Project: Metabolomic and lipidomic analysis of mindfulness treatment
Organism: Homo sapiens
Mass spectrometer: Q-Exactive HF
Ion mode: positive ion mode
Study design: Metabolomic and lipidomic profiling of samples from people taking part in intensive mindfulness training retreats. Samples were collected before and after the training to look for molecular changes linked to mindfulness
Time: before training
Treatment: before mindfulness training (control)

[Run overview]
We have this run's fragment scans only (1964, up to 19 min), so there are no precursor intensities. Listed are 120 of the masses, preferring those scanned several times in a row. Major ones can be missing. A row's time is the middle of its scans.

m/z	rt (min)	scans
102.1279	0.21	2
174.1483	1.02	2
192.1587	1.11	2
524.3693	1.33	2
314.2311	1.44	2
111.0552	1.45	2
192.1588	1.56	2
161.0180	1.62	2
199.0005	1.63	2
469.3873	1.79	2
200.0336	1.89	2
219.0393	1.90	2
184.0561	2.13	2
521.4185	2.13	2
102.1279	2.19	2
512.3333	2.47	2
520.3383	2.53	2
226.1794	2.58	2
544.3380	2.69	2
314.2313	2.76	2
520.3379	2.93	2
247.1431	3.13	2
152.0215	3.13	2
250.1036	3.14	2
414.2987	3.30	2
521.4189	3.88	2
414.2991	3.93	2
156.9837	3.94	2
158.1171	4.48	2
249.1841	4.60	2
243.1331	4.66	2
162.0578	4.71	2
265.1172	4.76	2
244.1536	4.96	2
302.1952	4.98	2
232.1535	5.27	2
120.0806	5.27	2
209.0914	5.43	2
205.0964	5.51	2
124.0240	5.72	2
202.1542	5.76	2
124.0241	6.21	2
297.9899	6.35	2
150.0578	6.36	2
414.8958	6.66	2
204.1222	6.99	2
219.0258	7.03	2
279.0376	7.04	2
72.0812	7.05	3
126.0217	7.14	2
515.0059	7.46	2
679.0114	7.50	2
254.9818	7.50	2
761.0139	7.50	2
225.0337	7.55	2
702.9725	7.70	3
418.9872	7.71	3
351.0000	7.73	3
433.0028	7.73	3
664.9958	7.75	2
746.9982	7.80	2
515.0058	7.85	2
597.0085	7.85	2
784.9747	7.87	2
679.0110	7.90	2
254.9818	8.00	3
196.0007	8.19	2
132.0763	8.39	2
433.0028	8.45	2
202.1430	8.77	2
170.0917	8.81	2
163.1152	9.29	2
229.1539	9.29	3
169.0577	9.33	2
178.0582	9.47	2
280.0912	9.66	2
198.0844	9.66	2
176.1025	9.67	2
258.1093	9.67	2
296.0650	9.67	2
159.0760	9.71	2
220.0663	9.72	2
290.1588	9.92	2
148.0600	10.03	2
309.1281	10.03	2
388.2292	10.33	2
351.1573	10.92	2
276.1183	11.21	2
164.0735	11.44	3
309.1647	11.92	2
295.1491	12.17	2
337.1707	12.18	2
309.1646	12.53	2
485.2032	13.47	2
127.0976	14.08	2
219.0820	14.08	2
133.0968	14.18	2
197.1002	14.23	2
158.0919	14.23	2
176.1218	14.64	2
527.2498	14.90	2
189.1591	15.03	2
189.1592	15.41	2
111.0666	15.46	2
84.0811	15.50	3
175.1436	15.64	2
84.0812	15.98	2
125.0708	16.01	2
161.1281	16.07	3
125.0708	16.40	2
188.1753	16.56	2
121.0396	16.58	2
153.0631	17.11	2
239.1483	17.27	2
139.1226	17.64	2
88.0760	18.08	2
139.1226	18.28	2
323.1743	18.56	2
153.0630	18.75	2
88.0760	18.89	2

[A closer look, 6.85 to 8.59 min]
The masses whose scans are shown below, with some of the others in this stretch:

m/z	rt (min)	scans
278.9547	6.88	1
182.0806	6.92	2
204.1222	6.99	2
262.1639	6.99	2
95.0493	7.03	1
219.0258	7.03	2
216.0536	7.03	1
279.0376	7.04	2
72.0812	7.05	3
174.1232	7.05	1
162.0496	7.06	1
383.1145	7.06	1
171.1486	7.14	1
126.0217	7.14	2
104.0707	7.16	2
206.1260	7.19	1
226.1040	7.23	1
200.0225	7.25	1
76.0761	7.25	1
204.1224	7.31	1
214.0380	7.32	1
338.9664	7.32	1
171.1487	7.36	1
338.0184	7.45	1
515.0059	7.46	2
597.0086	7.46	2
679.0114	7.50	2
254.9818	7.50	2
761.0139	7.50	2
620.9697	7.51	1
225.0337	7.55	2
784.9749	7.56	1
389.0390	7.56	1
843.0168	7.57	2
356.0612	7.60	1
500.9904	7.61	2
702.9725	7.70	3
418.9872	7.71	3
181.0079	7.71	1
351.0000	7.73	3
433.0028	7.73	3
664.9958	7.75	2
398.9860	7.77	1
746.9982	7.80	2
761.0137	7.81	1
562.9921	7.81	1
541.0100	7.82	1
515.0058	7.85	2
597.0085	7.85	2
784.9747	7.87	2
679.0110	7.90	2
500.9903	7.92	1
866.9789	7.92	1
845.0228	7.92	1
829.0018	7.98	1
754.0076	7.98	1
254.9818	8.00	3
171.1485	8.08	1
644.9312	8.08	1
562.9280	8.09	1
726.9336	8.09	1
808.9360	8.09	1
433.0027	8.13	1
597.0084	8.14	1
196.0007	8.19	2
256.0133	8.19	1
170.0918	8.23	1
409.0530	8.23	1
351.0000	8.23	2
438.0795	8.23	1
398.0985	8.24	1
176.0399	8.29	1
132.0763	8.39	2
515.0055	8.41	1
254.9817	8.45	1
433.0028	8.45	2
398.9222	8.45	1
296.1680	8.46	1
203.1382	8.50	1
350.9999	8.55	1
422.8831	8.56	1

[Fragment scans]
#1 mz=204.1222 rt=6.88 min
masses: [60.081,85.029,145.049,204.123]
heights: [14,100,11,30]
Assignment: Ion formula C9H18NO4+; adduct and structure open. Likely class: Carboxylic acids and derivatives.
Peak assignments: 204.123 C9H18NO4+ precursor | 145.049 C6H9O4+ | 85.029 C4H5O2+ | 60.081 C3H10N+

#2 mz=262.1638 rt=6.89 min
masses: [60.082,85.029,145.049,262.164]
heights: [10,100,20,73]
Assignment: Fragments are those of a acylcarnitine. Mass fits CAR 5:0;O, C12H23NO5, as [M+H]+.
Peak assignments: 262.164 C12H24NO5+ precursor | 145.049 C6H9O4+ | 85.029 C4H5O2+ | 60.082 C3H10N+

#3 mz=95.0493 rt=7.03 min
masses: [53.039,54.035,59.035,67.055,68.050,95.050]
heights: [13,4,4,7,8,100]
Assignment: Tentatively Phenol, Oc1ccccc1 (C6H6O, [M+H]+).
Peak assignments: 95.050 C6H7O+ precursor | 67.055 C5H7+ | 53.039 C4H5+
Possible structures for C6H6O [M+H]+ (probability): Phenol, Oc1ccccc1 0.61 | something else 0.39

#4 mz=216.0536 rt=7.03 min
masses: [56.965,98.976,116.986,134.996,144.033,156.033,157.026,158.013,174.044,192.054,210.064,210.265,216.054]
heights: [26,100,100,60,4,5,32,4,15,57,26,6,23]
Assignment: Likely calcium adduct ion: CaC7H14NO4+.

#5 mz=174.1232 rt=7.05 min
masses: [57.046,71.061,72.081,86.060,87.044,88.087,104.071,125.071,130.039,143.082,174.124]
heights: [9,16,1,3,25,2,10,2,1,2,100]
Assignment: C7H16N3O2+; most likely C7H15N3O2 as [M+H]+. No structure assigned.
Peak assignments: 174.124 C7H16N3O2+ precursor | 143.082 C6H11N2O2+ | 125.071 C6H9N2O+ | 104.071 C4H10NO2+ | 88.087 C3H10N3+ | 87.044 C4H7O2+ | 86.060 C4H8NO+ | 72.081 C4H10N+ | 71.061 C3H7N2+ | 57.046 C2H5N2+
Possible structures for C7H15N3O2 [M+H]+ (probability): CN=C(NC)NCCCC(=O)O (in silico) 0.21 | something else 0.79

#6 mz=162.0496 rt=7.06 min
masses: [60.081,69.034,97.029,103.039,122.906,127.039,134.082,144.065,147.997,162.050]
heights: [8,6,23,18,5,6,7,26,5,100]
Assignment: Not annotated.

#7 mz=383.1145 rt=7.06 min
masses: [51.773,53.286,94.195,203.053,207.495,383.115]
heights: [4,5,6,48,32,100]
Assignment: Ion formula probably C12H24NaO12+. A better scan would help confirm this.
Peak assignments: 383.115 C12H24NaO12+ precursor | 203.053 C6H12NaO6+

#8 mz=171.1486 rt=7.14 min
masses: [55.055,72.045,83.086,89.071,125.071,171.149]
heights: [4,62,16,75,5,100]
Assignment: C9H19N2O+; most likely C9H18N2O as [M+H]+. No structure assigned.
Peak assignments: 171.149 C9H19N2O+ precursor | 89.071 C3H9N2O+ | 83.086 C6H11+ | 72.045 C3H6NO+ | 55.055 C4H7+
Possible structures for C9H18N2O [M+H]+ (probability): 3-Cyclohexyl-1,1-dimethylurea, CN(C)C(=O)NC1CCCCC1 0.28 | something else 0.72

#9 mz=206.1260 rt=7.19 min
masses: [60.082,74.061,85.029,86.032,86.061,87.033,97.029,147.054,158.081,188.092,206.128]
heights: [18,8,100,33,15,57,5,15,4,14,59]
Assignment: Precursor loses C3H9N to 147.054. By mass alone: 86.061 C4H8NO+, 74.061 C3H8NO+.

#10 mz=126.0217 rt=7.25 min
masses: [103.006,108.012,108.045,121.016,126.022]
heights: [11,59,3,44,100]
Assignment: [M+H]+ of C2H7NO3S, probably Taurine, NCCS(=O)(=O)O. Likely class: Organic sulfonic acids and derivatives.
Peak assignments: 126.022 C2H8NO3S+ precursor | 108.012 C2H6NO2S+
Possible structures for C2H7NO3S [M+H]+ (probability): Taurine, NCCS(=O)(=O)O 0.84 | something else 0.16

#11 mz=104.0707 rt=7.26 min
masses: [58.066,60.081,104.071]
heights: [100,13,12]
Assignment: C4H10NO2+; most likely C4H9NO2 as [M+H]+. No structure assigned. Likely class: Carboxylic acids and derivatives.
Peak assignments: 104.071 C4H10NO2+ precursor | 60.081 C3H10N+ | 58.066 C3H8N+
Possible structures for C4H9NO2 [M+H]+ (probability): 2-aminobutyric acid, CCC(N)C(=O)O 0.14 | Dimethylglycine, CN(C)CC(=O)O 0.04 | N-Ethylglycine, CCNCC(=O)O 0.03 | something else 0.79

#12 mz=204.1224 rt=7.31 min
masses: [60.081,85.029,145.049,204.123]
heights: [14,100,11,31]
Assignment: Ion formula C9H18NO4+; adduct and structure open. Likely class: Carboxylic acids and derivatives.
Peak assignments: 204.123 C9H18NO4+ precursor | 145.049 C6H9O4+ | 85.029 C4H5O2+ | 60.081 C3H10N+

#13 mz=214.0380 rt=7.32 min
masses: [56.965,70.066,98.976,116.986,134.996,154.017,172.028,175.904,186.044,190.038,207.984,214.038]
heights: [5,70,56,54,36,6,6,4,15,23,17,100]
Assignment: Precursor loses CO to 186.044. By mass alone: 70.066 C4H8N+.

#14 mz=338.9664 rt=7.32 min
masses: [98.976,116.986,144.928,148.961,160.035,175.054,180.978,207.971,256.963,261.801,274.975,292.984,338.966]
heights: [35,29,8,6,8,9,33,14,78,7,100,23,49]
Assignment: Likely inorganic or metal-containing ion.

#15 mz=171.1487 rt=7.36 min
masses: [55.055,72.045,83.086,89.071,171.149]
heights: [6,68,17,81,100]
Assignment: C9H19N2O+; most likely C9H18N2O as [M+H]+. No structure assigned.
Peak assignments: 171.149 C9H19N2O+ precursor | 89.071 C3H9N2O+ | 83.086 C6H11+ | 72.045 C3H6NO+ | 55.055 C4H7+
Possible structures for C9H18N2O [M+H]+ (probability): 3-Cyclohexyl-1,1-dimethylurea, CN(C)C(=O)NC1CCCCC1 0.28 | something else 0.72

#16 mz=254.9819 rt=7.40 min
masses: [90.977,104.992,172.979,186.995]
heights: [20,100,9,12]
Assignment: Likely salt cluster ion: C5H7O6Na4+.

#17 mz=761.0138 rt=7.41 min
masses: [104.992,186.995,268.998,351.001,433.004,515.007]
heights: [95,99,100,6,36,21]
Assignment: Likely salt cluster ion: C18H27O18Na10+.

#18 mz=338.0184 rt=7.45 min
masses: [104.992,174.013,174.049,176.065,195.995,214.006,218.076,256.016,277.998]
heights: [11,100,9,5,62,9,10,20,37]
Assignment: Candidate ion formulas, none certain: C16H8ClF3NO2+, score 0.41. Precursor loses C2H4O2 to 277.998.

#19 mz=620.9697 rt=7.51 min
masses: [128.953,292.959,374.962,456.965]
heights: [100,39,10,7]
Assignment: Likely inorganic or metal-containing ion.

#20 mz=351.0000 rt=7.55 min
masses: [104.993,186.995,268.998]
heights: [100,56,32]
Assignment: Likely salt cluster ion: C8H12O8Na5+.

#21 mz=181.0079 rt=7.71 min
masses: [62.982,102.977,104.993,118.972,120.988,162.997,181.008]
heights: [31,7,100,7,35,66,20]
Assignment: Candidate ion formulas, none certain: C5H10O3PS+, score 0.23. Precursor loses H2O to 162.997, C2H4O2 to 120.988.

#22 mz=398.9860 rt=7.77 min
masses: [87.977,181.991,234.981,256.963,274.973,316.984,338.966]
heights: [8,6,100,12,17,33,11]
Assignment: Likely inorganic or metal-containing ion.

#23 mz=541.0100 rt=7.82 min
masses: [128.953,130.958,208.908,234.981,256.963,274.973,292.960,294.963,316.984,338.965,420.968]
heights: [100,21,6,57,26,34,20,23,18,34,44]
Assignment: Likely inorganic or metal-containing ion.

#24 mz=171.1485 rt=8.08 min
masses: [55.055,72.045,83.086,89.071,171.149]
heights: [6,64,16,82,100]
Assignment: C9H19N2O+; most likely C9H18N2O as [M+H]+. No structure assigned.
Peak assignments: 171.149 C9H19N2O+ precursor | 89.071 C3H9N2O+ | 83.086 C6H11+ | 72.045 C3H6NO+ | 55.055 C4H7+
Possible structures for C9H18N2O [M+H]+ (probability): 3-Cyclohexyl-1,1-dimethylurea, CN(C)C(=O)NC1CCCCC1 0.28 | something else 0.72

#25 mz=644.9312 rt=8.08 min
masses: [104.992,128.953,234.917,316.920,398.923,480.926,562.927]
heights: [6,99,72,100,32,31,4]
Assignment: Likely inorganic or metal-containing ion.

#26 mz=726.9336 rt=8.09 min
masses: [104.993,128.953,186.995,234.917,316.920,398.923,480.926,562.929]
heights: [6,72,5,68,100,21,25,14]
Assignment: Likely salt cluster ion: C14H24O18PNa6K2+.

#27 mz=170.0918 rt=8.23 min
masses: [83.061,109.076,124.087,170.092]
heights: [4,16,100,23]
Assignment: Likely 1-Methyl-L-histidine, Cn1cnc(CC(N)C(=O)O)c1 or a close isomer (C7H11N3O2, [M+H]+). Likely class: Carboxylic acids and derivatives.
Peak assignments: 170.092 C7H12N3O2+ precursor | 124.087 C6H10N3+ | 109.076 C6H9N2+ | 83.061 C4H7N2+
Possible structures for C7H11N3O2 [M+H]+ (probability): 1-Methyl-L-histidine, Cn1cnc(CC(N)C(=O)O)c1 0.39 | 3-methylhistidine, Cn1cncc1CC(N)C(=O)O 0.04 | something else 0.57

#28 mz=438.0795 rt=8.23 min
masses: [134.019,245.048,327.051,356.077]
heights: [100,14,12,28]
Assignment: Candidate ion formulas, none certain: C14H20N3O11S+, score 0.09.

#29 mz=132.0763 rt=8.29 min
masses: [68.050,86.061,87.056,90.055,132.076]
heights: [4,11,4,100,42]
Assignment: [M+H]+ of C4H9N3O2, probably Creatine, CN(CC(=O)O)C(=N)N. Likely class: Carboxylic acids and derivatives.
Peak assignments: 132.076 C4H10N3O2+ precursor | 90.055 C3H8NO2+ | 87.056 C3H7N2O+
Possible structures for C4H9N3O2 [M+H]+ (probability): Creatine, CN(CC(=O)O)C(=N)N 0.86 | something else 0.14

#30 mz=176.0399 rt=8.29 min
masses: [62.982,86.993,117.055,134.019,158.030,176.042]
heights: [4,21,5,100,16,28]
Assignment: Precursor loses H2O to 158.030.

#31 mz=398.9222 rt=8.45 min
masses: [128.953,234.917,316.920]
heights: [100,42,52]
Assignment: Likely inorganic or metal-containing ion.

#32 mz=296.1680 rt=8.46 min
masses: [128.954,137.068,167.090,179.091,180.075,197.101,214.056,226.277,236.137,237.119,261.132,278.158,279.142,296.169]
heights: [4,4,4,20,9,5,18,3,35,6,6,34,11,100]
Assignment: C11H23N5NaO3+; most likely C11H23N5O3 as [M+Na]+. No structure assigned. Likely class: Carboxylic acids and derivatives.
Peak assignments: 296.169 C11H23N5NaO3+ precursor | 279.142 C11H20N4NaO3+ | 278.158 C11H21N5NaO2+ | 236.137 C10H19N3NaO2+ | 197.101 C6H14N4NaO2+ | 180.075 C6H11N3NaO2+ | 179.091 C6H12N4NaO+ | 167.090 C5H12N4NaO+ | 137.068 C5H10N2NaO+
Possible structures for C11H23N5O3 [M+Na]+ (probability): Valylarginine, CC(C)C(N)C(=O)NC(CCCNC(=N)N)C(=O)O 0.10 | something else 0.90

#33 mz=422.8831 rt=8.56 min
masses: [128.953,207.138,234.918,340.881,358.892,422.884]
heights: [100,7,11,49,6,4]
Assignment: Likely inorganic or metal-containing ion.

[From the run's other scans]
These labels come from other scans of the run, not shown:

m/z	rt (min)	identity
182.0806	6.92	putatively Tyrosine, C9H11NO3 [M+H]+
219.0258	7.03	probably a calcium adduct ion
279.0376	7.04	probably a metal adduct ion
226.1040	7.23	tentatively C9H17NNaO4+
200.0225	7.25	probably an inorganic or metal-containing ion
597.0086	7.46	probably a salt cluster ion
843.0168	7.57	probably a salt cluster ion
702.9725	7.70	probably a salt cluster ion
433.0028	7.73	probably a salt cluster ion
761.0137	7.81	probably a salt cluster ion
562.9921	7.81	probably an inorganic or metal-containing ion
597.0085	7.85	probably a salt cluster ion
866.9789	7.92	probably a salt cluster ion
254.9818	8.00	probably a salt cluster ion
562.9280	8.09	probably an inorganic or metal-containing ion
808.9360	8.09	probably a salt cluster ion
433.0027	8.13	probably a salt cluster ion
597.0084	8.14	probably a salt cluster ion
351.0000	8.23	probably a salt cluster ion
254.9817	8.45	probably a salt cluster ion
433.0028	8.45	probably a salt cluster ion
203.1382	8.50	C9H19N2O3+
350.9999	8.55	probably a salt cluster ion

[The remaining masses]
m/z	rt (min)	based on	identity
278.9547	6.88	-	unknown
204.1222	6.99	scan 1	C9H18NO4+
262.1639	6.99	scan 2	CAR 5:0;O, C12H23NO5 [M+H]+
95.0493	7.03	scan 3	tentatively Phenol, C6H6O [M+H]+
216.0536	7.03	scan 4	probably a calcium adduct ion
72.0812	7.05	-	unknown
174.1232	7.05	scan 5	probably C7H15N3O2 [M+H]+
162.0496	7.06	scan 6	unknown
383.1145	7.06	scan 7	tentatively C12H24NaO12+
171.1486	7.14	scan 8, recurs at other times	probably C9H18N2O [M+H]+ (perhaps background, or a peak's tail)
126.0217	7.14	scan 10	likely Taurine, C2H7NO3S [M+H]+
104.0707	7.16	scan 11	probably C4H9NO2 [M+H]+
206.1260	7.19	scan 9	unknown
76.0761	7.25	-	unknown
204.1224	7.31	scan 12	C9H18NO4+
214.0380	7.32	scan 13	unknown
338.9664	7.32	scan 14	probably an inorganic or metal-containing ion
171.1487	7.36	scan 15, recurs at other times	probably C9H18N2O [M+H]+ (perhaps background, or a peak's tail)
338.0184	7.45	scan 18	unknown
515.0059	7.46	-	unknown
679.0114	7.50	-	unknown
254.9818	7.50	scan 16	probably a salt cluster ion
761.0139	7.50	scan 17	probably a salt cluster ion
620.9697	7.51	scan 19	probably an inorganic or metal-containing ion
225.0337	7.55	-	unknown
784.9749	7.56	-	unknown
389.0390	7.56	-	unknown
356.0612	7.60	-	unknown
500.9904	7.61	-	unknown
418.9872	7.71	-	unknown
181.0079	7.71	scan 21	unknown
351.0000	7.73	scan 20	probably a salt cluster ion
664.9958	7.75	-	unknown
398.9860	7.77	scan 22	probably an inorganic or metal-containing ion
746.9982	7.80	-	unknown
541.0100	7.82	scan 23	probably an inorganic or metal-containing ion
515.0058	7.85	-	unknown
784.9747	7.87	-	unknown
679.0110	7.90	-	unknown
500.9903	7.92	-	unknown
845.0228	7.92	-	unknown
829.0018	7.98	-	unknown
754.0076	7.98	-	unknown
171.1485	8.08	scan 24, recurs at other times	probably C9H18N2O [M+H]+ (perhaps background, or a peak's tail)
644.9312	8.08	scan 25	probably an inorganic or metal-containing ion
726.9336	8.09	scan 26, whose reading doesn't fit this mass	unknown
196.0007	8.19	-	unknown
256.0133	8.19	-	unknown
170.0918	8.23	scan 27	likely 1-Methyl-L-histidine or an isomer, C7H11N3O2 [M+H]+
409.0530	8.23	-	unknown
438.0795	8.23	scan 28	unknown
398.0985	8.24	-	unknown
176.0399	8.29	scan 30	unknown
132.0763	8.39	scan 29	likely Creatine, C4H9N3O2 [M+H]+
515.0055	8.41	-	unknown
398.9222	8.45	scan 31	probably an inorganic or metal-containing ion
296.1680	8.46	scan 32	probably C11H23N5O3 [M+Na]+
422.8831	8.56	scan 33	probably an inorganic or metal-containing ion